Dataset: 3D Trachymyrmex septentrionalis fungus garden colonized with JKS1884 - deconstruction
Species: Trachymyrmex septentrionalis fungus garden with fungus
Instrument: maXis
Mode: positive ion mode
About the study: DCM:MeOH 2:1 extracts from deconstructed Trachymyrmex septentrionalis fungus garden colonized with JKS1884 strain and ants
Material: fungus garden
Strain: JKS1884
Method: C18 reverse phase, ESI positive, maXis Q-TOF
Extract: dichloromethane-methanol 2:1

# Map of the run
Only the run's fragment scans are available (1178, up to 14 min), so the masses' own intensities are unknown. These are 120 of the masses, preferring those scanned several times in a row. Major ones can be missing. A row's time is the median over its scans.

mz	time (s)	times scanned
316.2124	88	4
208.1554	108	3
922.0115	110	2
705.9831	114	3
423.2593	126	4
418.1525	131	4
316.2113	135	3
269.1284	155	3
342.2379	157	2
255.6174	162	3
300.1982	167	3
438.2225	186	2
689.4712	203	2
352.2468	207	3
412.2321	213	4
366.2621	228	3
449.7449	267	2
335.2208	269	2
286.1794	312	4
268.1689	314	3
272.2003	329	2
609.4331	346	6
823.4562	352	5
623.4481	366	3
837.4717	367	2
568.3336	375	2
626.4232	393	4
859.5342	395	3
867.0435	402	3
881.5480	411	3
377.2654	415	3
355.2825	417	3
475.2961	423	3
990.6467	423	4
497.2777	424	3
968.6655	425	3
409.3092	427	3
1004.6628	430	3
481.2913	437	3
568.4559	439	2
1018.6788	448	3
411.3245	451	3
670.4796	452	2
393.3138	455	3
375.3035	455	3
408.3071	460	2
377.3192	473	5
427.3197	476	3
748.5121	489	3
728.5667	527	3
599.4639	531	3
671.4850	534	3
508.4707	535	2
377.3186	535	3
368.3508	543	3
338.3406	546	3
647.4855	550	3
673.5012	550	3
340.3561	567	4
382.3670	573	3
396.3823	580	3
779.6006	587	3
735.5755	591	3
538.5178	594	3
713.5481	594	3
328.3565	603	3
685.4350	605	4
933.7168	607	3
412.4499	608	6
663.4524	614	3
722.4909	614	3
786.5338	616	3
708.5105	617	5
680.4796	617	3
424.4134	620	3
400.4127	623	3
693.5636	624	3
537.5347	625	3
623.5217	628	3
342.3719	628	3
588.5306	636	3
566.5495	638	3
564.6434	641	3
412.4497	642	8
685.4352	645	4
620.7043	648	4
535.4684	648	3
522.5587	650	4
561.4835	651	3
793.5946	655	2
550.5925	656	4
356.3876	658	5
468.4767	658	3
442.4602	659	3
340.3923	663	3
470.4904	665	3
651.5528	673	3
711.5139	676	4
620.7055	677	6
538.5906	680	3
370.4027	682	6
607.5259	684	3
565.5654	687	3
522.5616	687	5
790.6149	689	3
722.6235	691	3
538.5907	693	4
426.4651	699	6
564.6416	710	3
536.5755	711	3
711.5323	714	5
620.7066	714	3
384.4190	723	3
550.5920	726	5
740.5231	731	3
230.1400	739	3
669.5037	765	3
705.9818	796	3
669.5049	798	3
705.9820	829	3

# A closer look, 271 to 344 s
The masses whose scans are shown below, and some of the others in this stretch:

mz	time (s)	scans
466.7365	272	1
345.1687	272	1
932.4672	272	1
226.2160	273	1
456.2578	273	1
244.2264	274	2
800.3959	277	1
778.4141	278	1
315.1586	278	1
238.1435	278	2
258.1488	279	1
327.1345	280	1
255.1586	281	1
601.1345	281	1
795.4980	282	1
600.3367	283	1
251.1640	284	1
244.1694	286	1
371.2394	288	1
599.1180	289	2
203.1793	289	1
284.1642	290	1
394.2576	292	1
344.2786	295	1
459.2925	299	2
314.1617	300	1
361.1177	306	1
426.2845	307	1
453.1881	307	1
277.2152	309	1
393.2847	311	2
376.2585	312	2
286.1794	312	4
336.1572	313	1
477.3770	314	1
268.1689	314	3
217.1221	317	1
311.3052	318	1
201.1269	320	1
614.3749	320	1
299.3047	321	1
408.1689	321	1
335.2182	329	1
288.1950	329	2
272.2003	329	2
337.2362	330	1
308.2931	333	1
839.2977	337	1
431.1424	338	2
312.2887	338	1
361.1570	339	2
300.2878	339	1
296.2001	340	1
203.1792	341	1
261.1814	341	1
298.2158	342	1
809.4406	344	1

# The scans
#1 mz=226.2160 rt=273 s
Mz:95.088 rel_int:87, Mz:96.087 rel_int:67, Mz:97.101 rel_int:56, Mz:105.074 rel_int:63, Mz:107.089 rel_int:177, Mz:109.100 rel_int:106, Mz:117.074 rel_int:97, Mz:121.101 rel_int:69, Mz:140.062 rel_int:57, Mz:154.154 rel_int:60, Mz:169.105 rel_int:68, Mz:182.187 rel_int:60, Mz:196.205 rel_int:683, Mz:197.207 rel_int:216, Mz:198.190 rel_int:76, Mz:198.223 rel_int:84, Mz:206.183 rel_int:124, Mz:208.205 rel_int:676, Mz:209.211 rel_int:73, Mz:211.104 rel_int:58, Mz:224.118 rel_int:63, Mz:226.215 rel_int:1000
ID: The ion is C14H28NO+.

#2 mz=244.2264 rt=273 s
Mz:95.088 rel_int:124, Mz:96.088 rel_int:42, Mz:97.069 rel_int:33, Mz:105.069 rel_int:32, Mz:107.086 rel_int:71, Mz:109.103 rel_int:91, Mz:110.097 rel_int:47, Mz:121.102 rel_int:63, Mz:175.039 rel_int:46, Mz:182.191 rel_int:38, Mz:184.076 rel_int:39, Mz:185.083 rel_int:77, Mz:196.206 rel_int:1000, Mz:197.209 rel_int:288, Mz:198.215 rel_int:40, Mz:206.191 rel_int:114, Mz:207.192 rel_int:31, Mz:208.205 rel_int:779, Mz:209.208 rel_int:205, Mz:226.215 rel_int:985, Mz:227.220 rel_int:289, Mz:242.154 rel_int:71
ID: Ion C14H30NO2+, likely [M+H]+ of C14H29NO2; structure open. (p = 0.95).
Peaks:
- 226.215 C14H28NO+
- 208.205 C14H26N+
- 196.206 C13H26N+
- 110.097 C7H12N+
- 107.086 C8H11+

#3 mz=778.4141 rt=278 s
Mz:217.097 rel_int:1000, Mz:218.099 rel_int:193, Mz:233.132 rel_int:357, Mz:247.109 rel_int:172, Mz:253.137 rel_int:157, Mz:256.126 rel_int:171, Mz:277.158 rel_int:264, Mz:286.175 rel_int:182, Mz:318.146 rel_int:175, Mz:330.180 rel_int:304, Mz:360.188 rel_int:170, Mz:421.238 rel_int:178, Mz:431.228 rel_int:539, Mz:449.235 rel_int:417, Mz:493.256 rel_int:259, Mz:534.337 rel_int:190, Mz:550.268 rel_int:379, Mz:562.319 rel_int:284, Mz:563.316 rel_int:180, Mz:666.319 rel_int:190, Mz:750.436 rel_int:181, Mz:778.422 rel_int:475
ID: Ion C40H56N7O9+, likely [M+H]+ of C40H55N7O9; structure open. (p = 0.75). Likely class: Carboxylic acids and derivatives.
Possible structures for C40H55N7O9 [M+H]+ (probability):
- Talaromin B, CCC(C)C1NC(=O)c2ccccc2NC(=O)C2CCCN2C(=O)C(C(C)CC)NC(=O)C(C)NC(=O)C(C(C)O)NC(=O)C(Cc2ccc(O)cc2)NC1=O: 0.14
- CCC(C)C1NC(=O)C2CCCN2C(=O)C(C(C)CC)NC(=O)c2ccccc2NC(=O)C(Cc2ccc(O)cc2)NC(=O)C(C)NC(=O)C(C(C)O)NC1=O: 0.09
- CCC(C)C1NC(=O)c2ccccc2NC(=O)C2CCCN2C(=O)C(CC(C)C)NC(=O)C(C)NC(=O)C(C(C)O)NC(=O)C(Cc2ccc(O)cc2)NC1=O: 0.03
- other: 0.74
Peaks:
- 778.422 C40H56N7O9+ (precursor)
- 550.268 C29H36N5O6+
- 360.188 C14H26N5O6+
- 330.180 C18H24N3O3+
- 286.175 C13H24N3O4+
- 277.158 C20H21O+
- 256.126 C6H18N5O6+
- 247.109 C13H15N2O3+
- 233.132 C18H17+
- 217.097 C12H13N2O2+

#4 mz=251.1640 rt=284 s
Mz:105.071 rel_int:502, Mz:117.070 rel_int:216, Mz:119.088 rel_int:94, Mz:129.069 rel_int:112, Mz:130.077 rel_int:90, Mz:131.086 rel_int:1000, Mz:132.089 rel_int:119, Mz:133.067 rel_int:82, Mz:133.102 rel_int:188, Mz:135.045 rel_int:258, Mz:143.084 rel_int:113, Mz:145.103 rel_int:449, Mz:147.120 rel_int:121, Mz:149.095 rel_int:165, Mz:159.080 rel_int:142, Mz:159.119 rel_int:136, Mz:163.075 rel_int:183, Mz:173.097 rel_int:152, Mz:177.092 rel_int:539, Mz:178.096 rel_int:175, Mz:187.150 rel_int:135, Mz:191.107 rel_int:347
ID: Ion C15H23O3+, likely [M+H]+ of C15H22O3; structure open. (p = 0.94).
Peaks:
- 191.107 C12H15O2+
- 177.092 C11H13O2+
- 173.097 C12H13O+
- 163.075 C10H11O2+
- 133.102 C10H13+
- 131.086 C10H11+
- 117.070 C9H9+

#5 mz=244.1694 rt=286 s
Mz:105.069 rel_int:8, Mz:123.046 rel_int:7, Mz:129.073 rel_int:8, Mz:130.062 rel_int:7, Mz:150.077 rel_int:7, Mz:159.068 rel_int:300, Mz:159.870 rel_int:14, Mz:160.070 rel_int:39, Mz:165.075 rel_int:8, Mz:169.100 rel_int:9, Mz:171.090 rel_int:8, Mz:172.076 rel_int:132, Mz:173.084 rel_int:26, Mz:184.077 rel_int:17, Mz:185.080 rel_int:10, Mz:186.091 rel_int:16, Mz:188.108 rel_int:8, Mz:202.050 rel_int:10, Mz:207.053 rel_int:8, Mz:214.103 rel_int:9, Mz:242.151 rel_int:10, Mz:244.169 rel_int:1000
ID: Ion C16H22NO+, likely [M+H]+ of C16H21NO; structure open. This scan alone may not settle the call. (p = 0.87).
Possible structures for C16H21NO [M+H]+ (probability):
- HHQ, CCCCCCCc1cc(=O)c2ccccc2[nH]1: 0.32
- 2-(5-methylhexyl)-1H-quinolin-4-one, CC(C)CCCCc1cc(=O)c2ccccc2[nH]1: 0.17
- other: 0.51
Peaks:
- 244.169 C16H22NO+ (precursor)
- 186.091 C12H12NO+
- 172.076 C11H10NO+
- 159.068 C10H9NO+•

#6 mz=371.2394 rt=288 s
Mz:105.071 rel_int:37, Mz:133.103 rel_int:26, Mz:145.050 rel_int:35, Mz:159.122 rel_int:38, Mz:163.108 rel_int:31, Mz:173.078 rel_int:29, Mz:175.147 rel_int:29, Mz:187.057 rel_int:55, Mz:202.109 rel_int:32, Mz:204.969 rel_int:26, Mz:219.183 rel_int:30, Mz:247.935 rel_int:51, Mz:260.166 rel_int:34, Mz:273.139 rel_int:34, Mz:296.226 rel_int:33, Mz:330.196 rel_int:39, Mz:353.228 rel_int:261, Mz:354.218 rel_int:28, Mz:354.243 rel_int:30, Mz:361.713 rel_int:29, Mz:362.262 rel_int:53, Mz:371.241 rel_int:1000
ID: Ion formula probably C18H36NaO6+.

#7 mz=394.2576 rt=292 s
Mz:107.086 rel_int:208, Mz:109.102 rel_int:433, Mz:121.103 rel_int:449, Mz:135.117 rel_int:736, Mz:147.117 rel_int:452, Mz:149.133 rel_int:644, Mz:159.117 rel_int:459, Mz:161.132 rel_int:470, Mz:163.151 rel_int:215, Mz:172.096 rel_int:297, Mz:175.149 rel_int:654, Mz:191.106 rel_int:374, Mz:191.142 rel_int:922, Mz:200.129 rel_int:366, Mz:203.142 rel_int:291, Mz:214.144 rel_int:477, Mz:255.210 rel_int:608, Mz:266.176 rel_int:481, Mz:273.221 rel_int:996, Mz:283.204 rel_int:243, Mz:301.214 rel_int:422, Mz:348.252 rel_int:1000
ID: Ion C22H36NO5+, likely [M+H]+ of C22H35NO5; structure open. (p = 0.97).
Peaks:
- 348.252 C21H34NO3+
- 273.221 C19H29O+
- 266.176 C15H24NO3+
- 255.210 C19H27+
- 214.144 C11H20NO3+
- 200.129 C10H18NO3+
- 172.096 C8H14NO3+
- 161.132 C12H17+
- 159.117 C12H15+
- 149.133 C11H17+
- 147.117 C11H15+
- 135.117 C10H15+
- 109.102 C8H13+
- 107.086 C8H11+

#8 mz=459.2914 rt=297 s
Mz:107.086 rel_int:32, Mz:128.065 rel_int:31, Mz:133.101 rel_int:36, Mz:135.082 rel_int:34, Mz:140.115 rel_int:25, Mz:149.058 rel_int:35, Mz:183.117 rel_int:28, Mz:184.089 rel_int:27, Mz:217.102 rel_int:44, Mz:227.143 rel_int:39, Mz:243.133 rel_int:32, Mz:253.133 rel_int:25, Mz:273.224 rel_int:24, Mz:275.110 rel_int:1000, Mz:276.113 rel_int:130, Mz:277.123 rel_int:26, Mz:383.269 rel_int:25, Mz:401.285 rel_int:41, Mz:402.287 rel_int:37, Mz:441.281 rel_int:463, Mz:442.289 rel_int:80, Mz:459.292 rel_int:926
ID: Ion C22H44NaO8+, likely [M+Na]+ of C22H44O8; structure open. (p = 0.81).
Peaks:
- 459.292 C22H44NaO8+ (precursor)
- 441.281 C22H42NaO7+
- 401.285 C20H42NaO6+
- 275.110 C10H20NaO7+

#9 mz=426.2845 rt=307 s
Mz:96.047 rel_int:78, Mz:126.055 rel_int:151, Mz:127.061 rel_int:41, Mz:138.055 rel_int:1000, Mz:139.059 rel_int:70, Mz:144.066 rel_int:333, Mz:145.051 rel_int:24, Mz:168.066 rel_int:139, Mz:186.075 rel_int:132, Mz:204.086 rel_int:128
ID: The ion is C23H40NO6+. (p = 0.99). Likely class: Organooxygen compounds.
Peaks:
- 204.086 C8H14NO5+
- 168.066 C8H10NO3+
- 144.066 C6H10NO3+
- 138.055 C7H8NO2+
- 126.055 C6H8NO2+

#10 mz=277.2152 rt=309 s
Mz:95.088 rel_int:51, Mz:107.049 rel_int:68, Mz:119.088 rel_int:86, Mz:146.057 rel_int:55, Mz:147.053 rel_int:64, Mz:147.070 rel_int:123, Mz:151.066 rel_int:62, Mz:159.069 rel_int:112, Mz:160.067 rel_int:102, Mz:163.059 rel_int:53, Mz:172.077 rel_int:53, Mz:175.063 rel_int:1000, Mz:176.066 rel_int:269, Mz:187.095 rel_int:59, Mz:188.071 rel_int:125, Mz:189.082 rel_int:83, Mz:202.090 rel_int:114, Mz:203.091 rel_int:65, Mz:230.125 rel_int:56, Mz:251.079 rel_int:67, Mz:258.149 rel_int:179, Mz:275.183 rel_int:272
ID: The ion is C18H29O2+. This scan alone may not settle the call. Much of the strong signal is not assigned to this ion.

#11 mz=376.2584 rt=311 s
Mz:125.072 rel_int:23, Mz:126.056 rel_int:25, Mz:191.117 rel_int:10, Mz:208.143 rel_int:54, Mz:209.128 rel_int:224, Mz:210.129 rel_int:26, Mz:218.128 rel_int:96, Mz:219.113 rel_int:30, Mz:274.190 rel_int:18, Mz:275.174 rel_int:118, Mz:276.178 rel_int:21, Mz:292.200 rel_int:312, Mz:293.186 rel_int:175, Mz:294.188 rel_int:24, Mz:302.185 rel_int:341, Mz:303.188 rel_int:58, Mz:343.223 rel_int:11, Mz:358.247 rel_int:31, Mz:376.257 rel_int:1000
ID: The ion is C21H34N3O3+. (p = 0.94). Likely class: Benzene and substituted derivatives.
Peaks:
- 376.257 C21H34N3O3+ (precursor)
- 358.247 C21H32N3O2+
- 302.185 C17H24N3O2+
- 293.186 C16H25N2O3+
- 292.200 C16H26N3O2+
- 275.174 C16H23N2O2+
- 219.113 C12H15N2O2+
- 218.128 C12H16N3O+
- 209.128 C11H17N2O2+
- 126.056 C6H8NO2+
- 125.072 C6H9N2O+

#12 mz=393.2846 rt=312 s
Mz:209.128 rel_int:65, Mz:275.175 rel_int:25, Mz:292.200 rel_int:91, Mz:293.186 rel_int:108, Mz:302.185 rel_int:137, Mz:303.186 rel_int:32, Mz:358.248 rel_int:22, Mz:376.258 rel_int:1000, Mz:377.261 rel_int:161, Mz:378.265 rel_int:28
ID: [M+NH4]+ of C21H33N3O3; best candidate, uncertain: CC(C)(C)C(=O)Nc1cc(NC(=O)C(C)(C)C)cc(NC(=O)C(C)(C)C)c1. (p = 0.67). Likely class: Benzene and substituted derivatives.
Possible structures for C21H33N3O3 [M+NH4]+ (probability):
- CC(C)(C)C(=O)Nc1cc(NC(=O)C(C)(C)C)cc(NC(=O)C(C)(C)C)c1: 0.67
- N-[3,5-bis(2-methylbutanoylamino)phenyl]-2-methylbutanamide, CCC(C)C(=O)Nc1cc(NC(=O)C(C)CC)cc(NC(=O)C(C)CC)c1: 0.05
- other: 0.28
Peaks:
- 376.258 C21H34N3O3+
- 293.186 C16H25N2O3+
- 209.128 C11H17N2O2+

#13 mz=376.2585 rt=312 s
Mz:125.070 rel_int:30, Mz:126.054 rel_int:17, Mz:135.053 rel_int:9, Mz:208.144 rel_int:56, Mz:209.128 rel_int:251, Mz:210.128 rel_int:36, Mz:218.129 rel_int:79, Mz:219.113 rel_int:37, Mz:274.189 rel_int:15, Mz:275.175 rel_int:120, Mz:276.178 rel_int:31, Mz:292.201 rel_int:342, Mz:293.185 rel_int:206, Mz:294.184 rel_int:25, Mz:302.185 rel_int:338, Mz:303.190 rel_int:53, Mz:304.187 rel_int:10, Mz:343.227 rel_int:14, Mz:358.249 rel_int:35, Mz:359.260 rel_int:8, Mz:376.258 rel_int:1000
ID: Appears at about the same time as scan 12, and together they fit one molecule, C21H33N3O3, as [M+NH4]+ there and [M+H]+ here. That would make the ion C21H34N3O3+.
Peaks:
- 376.258 C21H34N3O3+ (precursor)
- 358.249 C21H32N3O2+
- 302.185 C17H24N3O2+
- 293.185 C16H25N2O3+
- 292.201 C16H26N3O2+
- 275.175 C16H23N2O2+
- 219.113 C12H15N2O2+
- 218.129 C12H16N3O+
- 209.128 C11H17N2O2+
- 208.144 C11H18N3O+
- 126.054 C6H8NO2+

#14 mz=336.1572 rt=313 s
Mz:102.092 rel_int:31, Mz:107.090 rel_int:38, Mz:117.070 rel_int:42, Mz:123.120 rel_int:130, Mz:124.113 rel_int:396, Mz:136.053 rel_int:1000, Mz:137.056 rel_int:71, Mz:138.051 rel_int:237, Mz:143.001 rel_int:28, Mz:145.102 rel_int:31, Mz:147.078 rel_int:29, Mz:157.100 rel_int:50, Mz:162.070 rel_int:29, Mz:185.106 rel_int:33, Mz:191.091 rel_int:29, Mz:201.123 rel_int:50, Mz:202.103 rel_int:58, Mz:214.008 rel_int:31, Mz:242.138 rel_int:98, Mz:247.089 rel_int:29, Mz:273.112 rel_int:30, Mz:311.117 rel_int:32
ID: Ion formula probably C19H23NNaO3+. Another ion of the same compound would help confirm this.

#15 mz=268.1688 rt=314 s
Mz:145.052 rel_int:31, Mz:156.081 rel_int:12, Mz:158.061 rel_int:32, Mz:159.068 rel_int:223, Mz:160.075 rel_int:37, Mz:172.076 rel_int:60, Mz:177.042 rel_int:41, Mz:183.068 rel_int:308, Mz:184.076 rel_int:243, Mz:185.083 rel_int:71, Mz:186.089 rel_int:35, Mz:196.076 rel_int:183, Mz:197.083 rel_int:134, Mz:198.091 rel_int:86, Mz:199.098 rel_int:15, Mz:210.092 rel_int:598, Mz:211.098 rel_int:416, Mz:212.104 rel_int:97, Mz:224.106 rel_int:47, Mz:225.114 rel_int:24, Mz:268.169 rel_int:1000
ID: Formula C18H21NO ([M+H]+), rings plus double bonds: 9. No structure assigned.
Peaks:
- 268.169 C18H22NO+ (precursor)
- 224.106 C15H14NO+
- 211.098 C14H13NO+•
- 210.092 C14H12NO+
- 198.091 C13H12NO+
- 197.083 C13H11NO+•
- 196.076 C13H10NO+
- 185.083 C12H11NO+•
- 184.076 C12H10NO+
- 183.068 C12H9NO+•
- 172.076 C11H10NO+
- 159.068 C10H9NO+•
- 158.061 C10H8NO+

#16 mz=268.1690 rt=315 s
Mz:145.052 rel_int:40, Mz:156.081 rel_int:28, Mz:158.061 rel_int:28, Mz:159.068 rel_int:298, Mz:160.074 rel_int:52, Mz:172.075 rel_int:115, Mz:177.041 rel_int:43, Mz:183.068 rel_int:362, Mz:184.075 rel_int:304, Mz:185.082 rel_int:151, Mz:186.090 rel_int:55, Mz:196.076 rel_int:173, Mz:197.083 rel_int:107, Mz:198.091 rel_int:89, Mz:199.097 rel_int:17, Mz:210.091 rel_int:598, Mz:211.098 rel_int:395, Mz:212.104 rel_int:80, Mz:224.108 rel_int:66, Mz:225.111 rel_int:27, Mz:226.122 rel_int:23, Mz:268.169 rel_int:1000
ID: Ion C18H22NO+; neutral C18H21NO, RDBE 9; structure open.
Peaks:
- 268.169 C18H22NO+ (precursor)
- 224.108 C15H14NO+
- 211.098 C14H13NO+•
- 210.091 C14H12NO+
- 198.091 C13H12NO+
- 197.083 C13H11NO+•
- 196.076 C13H10NO+
- 186.090 C12H12NO+
- 184.075 C12H10NO+
- 183.068 C12H9NO+•
- 172.075 C11H10NO+
- 159.068 C10H9NO+•
- 156.081 C11H10N+

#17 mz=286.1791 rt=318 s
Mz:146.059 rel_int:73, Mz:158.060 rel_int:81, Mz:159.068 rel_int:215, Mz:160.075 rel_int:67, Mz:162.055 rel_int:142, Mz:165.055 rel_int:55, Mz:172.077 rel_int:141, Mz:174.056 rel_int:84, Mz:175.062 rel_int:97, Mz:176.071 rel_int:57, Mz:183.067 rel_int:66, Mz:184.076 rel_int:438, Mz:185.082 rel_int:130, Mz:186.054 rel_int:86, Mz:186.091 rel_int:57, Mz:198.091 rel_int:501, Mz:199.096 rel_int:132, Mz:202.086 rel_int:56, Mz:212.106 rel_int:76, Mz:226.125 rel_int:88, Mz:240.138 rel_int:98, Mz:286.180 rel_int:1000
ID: C18H23NO2, [M+H]+, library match (level 2). SMILES CCCCCC=CCc1c(C)c(O)c2ccccc2[n+]1[O-].
Peaks:
- 286.180 C18H24NO2+ (precursor)
- 240.138 C16H18NO+
- 212.106 C14H14NO+
- 202.086 C12H12NO2+
- 198.091 C13H12NO+
- 186.091 C12H12NO+
- 184.076 C12H10NO+
- 183.067 C12H9NO+•
- 176.071 C10H10NO2+ from *c1c(C)c(O)c2ccccc2[n+]1[O-]
- 175.062 C10H9NO2+•
- 174.056 C10H8NO2+ from *c1c(C)c(O)c2ccccc2[n+]1[O-]
- 172.077 C11H10NO+
- 162.055 C9H8NO2+
- 160.075 C10H10NO+
- 159.068 C10H9NO+•
- 158.060 C10H8NO+
- 146.059 C9H8NO+

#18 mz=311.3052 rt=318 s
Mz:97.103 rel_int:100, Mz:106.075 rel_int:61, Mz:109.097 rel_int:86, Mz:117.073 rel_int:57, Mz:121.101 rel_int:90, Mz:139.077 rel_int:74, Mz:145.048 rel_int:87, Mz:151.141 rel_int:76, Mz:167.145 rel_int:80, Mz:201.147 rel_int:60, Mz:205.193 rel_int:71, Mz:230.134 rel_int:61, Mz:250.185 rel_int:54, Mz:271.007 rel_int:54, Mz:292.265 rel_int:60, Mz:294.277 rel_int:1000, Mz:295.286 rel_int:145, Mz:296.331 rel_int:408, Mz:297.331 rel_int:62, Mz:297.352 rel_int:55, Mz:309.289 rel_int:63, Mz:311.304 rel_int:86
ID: The ion is C19H39N2O+.

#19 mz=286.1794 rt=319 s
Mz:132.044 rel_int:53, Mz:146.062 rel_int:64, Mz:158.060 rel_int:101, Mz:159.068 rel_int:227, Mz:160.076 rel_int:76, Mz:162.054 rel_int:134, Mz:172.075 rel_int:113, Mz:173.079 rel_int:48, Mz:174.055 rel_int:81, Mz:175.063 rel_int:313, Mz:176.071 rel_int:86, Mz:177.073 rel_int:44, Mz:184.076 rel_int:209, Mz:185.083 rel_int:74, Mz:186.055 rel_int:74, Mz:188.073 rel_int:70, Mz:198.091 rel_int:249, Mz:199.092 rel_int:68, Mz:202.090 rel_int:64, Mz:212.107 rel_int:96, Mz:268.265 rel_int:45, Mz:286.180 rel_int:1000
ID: C18H23NO2, [M+H]+, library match (level 2). SMILES CCCCCC=CCc1c(C)c(O)c2ccccc2[n+]1[O-].
Peaks:
- 286.180 C18H24NO2+ (precursor)
- 212.107 C14H14NO+
- 198.091 C13H12NO+
- 186.055 C11H8NO2+
- 185.083 C12H11NO+•
- 184.076 C12H10NO+
- 176.071 C10H10NO2+ from *c1c(C)c(O)c2ccccc2[n+]1[O-]
- 175.063 C10H9NO2+•
- 174.055 C10H8NO2+ from *c1c(C)c(O)c2ccccc2[n+]1[O-]
- 172.075 C11H10NO+
- 160.076 C10H10NO+
- 159.068 C10H9NO+•
- 158.060 C10H8NO+
- 132.044 C8H6NO+

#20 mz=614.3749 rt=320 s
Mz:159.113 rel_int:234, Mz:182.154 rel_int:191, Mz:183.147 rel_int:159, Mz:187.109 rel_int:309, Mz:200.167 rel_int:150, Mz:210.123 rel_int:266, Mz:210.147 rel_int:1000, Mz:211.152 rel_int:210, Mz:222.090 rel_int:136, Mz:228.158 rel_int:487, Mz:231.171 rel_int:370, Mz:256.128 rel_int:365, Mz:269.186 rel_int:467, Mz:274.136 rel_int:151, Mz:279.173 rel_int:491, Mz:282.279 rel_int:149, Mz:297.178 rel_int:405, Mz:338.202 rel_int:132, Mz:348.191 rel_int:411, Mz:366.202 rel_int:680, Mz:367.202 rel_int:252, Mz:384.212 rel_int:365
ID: Ion formula probably C29H52N5O9+. (p = 0.65).
Possible structures for C29H51N5O9 [M+H]+ (probability):
- Stephensiolide B, CCCCCCCC(=O)NC1C(=O)NC(CO)C(=O)NC(CO)C(=O)NC(C(C)C)C(=O)NC(C(C)CC)C(=O)OC1C: 0.21
- other: 0.79
Peaks:
- 384.212 C18H30N3O6+
- 366.202 C18H28N3O5+
- 348.191 C18H26N3O4+
- 338.202 C12H28N5O6+
- 282.279 C18H36NO+
- 274.136 C6H20N5O7+
- 269.186 C14H25N2O3+
- 256.128 C11H18N3O4+
- 231.171 C11H23N2O3+
- 210.147 C10H18N4O+•
- 210.123 C10H16N3O2+
- 187.109 C8H15N2O3+
- 182.154 C11H20NO+
- 159.113 C7H15N2O2+

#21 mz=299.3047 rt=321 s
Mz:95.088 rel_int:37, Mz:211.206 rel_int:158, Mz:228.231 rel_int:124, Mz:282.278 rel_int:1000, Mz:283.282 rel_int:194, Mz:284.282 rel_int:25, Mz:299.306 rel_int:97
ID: [M+H]+ of C18H38N2O; a weak lead is N-(2-aminoethyl)hexadecanamide, CCCCCCCCCCCCCCCC(=O)NCCN or something close to it. (p = 0.57).
Peaks:
- 299.306 C18H39N2O+ (precursor)
- 282.278 C18H36NO+
- 228.231 C14H30NO+
- 211.206 C14H27O+

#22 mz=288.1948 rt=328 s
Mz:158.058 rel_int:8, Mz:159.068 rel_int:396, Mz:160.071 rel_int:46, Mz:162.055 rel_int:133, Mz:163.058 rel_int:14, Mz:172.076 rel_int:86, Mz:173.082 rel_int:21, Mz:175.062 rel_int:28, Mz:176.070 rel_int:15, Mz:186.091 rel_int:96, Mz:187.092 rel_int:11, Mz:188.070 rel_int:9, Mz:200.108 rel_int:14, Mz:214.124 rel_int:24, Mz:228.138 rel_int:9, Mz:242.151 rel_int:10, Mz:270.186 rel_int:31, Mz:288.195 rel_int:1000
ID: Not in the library, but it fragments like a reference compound (CCCCCCCCCc1c(C)c(O)c2ccccc2[n+]1[O-]) offset by -14.0157 = -CH2. (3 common, 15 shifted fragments) That gives C18H25NO2 ([M+H]+). Probably one CH2 fewer (demethylated form or lower homolog); the site is not known. The formula is firmer than the structure.
Peaks:
- 288.195 C18H26NO2+ (precursor)
- 270.186 C18H24NO+
- 228.138 C15H18NO+
- 200.108 C13H14NO+
- 188.070 C11H10NO2+
- 186.091 C12H12NO+
- 176.070 C10H10NO2+
- 172.076 C11H10NO+
- 162.055 C9H8NO2+
- 159.068 C10H9NO+•

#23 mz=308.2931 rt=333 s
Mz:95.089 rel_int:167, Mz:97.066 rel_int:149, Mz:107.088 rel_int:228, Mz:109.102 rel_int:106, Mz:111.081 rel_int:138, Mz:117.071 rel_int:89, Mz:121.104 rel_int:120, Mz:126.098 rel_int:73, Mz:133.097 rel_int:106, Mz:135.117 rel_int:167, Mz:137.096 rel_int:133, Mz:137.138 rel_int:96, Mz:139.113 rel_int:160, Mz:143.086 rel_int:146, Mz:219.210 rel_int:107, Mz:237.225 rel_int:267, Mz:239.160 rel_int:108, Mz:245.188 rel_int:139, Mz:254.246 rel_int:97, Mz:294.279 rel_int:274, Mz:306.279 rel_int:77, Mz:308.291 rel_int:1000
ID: Low-mass fragments fit 97.066 C6H9O+.

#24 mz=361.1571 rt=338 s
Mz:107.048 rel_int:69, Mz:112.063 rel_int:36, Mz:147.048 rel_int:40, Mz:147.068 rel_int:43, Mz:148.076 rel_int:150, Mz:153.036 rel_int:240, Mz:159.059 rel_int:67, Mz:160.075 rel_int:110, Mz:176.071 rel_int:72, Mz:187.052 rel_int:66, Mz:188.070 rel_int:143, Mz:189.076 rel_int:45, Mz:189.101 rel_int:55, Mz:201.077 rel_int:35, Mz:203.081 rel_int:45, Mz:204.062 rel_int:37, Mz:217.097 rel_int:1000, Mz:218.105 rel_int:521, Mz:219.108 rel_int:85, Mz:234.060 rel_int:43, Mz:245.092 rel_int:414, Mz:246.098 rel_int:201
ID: Level 3: C19H24N2O3S | [M+H]+ | Fusaperazine E or isomer | CSC1C(=O)N(C)C(=Cc2ccc(OCC=C(C)C)cc2)C(=O)N1C.
Peaks:
- 245.092 C13H13N2O3+
- 218.105 C12H14N2O2+•
- 217.097 C12H13N2O2+
- 188.070 C11H10NO2+
- 176.071 C10H10NO2+
- 160.075 C10H10NO+
- 159.059 C6H11N2OS+
- 153.036 C8H9OS+
- 148.076 C9H10NO+
- 107.048 C7H7O+

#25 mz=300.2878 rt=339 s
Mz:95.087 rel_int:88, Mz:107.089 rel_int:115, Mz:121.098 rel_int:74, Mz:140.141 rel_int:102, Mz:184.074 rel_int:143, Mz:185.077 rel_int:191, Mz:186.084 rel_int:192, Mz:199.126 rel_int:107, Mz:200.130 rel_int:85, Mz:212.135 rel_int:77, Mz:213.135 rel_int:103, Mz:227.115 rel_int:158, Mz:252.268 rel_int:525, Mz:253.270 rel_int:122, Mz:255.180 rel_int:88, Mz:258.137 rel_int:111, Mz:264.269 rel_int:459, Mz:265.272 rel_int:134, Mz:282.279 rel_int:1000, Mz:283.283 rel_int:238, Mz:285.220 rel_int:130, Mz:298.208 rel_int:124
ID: The ion is C18H38NO2+. (p = 0.97).
Peaks:
- 282.279 C18H36NO+
- 264.269 C18H34N+
- 252.268 C17H34N+

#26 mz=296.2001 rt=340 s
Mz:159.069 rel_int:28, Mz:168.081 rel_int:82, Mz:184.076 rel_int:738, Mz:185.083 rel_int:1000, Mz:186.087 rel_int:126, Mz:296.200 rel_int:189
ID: Precursor ion composition C20H26NO+; no structure assigned.
Peaks:
- 296.200 C20H26NO+ (precursor)
- 185.083 C12H11NO+•
- 184.076 C12H10NO+
- 168.081 C12H10N+

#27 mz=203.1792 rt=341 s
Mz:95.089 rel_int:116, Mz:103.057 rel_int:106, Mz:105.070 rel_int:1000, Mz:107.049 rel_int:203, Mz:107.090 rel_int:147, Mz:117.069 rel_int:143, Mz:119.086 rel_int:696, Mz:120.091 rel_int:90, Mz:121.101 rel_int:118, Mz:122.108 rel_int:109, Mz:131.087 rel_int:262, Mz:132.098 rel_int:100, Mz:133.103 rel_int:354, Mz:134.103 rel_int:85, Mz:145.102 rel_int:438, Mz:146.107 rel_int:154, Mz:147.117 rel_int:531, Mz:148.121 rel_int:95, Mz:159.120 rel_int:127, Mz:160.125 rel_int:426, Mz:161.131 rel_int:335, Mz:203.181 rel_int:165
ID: Ion formula probably C15H23+. Possibly formed in the source. (p = 0.76).
Peaks:
- 203.181 C15H23+ (precursor)
- 160.125 C12H16+•
- 147.117 C11H15+
- 145.102 C11H13+
- 121.101 C9H13+
- 119.086 C9H11+
- 117.069 C9H9+
- 105.070 C8H9+

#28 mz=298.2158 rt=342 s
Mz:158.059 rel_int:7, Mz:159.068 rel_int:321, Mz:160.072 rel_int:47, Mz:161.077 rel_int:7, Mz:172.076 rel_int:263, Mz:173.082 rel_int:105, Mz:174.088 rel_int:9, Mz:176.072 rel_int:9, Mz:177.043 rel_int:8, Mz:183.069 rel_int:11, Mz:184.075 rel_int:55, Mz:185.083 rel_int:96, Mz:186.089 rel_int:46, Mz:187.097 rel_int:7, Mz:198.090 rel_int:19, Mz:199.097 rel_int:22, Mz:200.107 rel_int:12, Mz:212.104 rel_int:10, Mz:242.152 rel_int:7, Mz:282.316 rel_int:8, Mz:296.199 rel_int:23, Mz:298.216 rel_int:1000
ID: [M+H]+ of C20H27NO; a weak lead is CCCCCCCCC=CCc1cc(=O)c2ccccc2[nH]1 or something close to it. (p = 0.52). Likely class: Quinolines and derivatives.
Peaks:
- 298.216 C20H28NO+ (precursor)
- 185.083 C12H11NO+•
- 184.075 C12H10NO+
- 172.076 C11H10NO+
- 159.068 C10H9NO+•

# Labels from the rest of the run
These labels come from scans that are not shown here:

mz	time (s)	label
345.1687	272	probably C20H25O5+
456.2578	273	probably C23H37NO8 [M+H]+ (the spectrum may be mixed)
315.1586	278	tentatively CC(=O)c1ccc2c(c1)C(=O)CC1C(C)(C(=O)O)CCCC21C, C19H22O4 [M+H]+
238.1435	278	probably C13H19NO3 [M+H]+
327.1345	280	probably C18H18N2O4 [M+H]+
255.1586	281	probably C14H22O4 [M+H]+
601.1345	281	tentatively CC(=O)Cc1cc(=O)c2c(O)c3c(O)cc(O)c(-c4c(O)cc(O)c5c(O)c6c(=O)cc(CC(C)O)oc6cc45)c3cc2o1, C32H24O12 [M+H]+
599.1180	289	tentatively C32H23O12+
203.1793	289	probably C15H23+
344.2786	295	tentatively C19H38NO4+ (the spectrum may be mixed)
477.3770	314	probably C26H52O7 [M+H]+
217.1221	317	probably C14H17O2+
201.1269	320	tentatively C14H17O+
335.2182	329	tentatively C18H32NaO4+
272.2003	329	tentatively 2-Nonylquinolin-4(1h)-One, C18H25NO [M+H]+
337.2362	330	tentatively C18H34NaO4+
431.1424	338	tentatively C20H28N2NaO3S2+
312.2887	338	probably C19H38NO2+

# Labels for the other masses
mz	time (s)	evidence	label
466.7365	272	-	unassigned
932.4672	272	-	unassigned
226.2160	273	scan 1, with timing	probably [M+H-H2O]+ of the molecule that gives 244.2264 (C14H29NO2)
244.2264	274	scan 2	probably C14H29NO2 [M+H]+
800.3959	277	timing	probably [M+Na]+ of the molecule that gives 778.4141 (C40H55N7O9)
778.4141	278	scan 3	probably C40H55N7O9 [M+H]+
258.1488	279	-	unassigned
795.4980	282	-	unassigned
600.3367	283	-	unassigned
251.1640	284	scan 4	probably C15H22O3 [M+H]+
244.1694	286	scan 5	probably C16H21NO [M+H]+
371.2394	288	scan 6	tentatively C18H36NaO6+
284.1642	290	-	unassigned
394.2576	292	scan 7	probably C22H35NO5 [M+H]+
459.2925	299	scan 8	probably C22H44O8 [M+Na]+
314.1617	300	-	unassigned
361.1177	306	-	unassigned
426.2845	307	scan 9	C23H40NO6+
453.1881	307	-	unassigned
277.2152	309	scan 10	probably C18H29O2+ (the spectrum may be mixed)
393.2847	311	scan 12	tentatively CC(C)(C)C(=O)Nc1cc(NC(=O)C(C)(C)C)cc(NC(=O)C(C)(C)C)c1, C21H33N3O3 [M+NH4]+, usually a lab contaminant
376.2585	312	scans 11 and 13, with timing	probably [M+H]+ of the molecule that gives 393.2847 (C21H33N3O3), usually a lab contaminant
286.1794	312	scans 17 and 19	putatively CCCCCC=CCc1c(C)c(O)c2ccccc2[n+]1[O-], C18H23NO2 [M+H]+
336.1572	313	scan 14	tentatively C19H23NNaO3+
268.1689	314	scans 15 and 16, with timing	probably [M+H-H2O]+ of the molecule that gives 286.1794 (putatively CCCCCC=CCc1c(C)c(O)c2ccccc2[n+]1[O-])
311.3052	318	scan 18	probably C19H39N2O+
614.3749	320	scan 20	tentatively C29H52N5O9+
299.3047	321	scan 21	tentatively N-(2-aminoethyl)hexadecanamide or an isomer, C18H38N2O [M+H]+, usually a lab contaminant
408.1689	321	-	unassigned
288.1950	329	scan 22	probably C18H25NO2 [M+H]+
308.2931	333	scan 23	unassigned
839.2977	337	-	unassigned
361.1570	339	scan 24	tentatively Fusaperazine E or an isomer, C19H24N2O3S [M+H]+
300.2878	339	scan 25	C18H38NO2+
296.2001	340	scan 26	C20H26NO+
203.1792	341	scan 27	tentatively C15H23+
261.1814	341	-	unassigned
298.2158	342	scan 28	tentatively CCCCCCCCC=CCc1cc(=O)c2ccccc2[nH]1 or an isomer, C20H27NO [M+H]+
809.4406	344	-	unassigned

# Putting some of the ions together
- At 274 s, 2 masses probably come from one molecule, C14H29NO2: 244.2264 [M+H]+ and 226.2160 [M+H-H2O]+.
- At 278 s, 2 masses probably come from one molecule, C40H55N7O9: 778.4141 [M+H]+ and 800.3959 [M+Na]+.
- At 311 s, 2 masses probably come from one molecule, tentatively CC(C)(C)C(=O)Nc1cc(NC(=O)C(C)(C)C)cc(NC(=O)C(C)(C)C)c1 (C21H33N3O3), usually a lab contaminant: 393.2847 [M+NH4]+ and 376.2585 [M+H]+.
- At 312 s, 2 masses probably come from one molecule, putatively CCCCCC=CCc1c(C)c(O)c2ccccc2[n+]1[O-] (C18H23NO2): 286.1794 [M+H]+ and 268.1689 [M+H-H2O]+.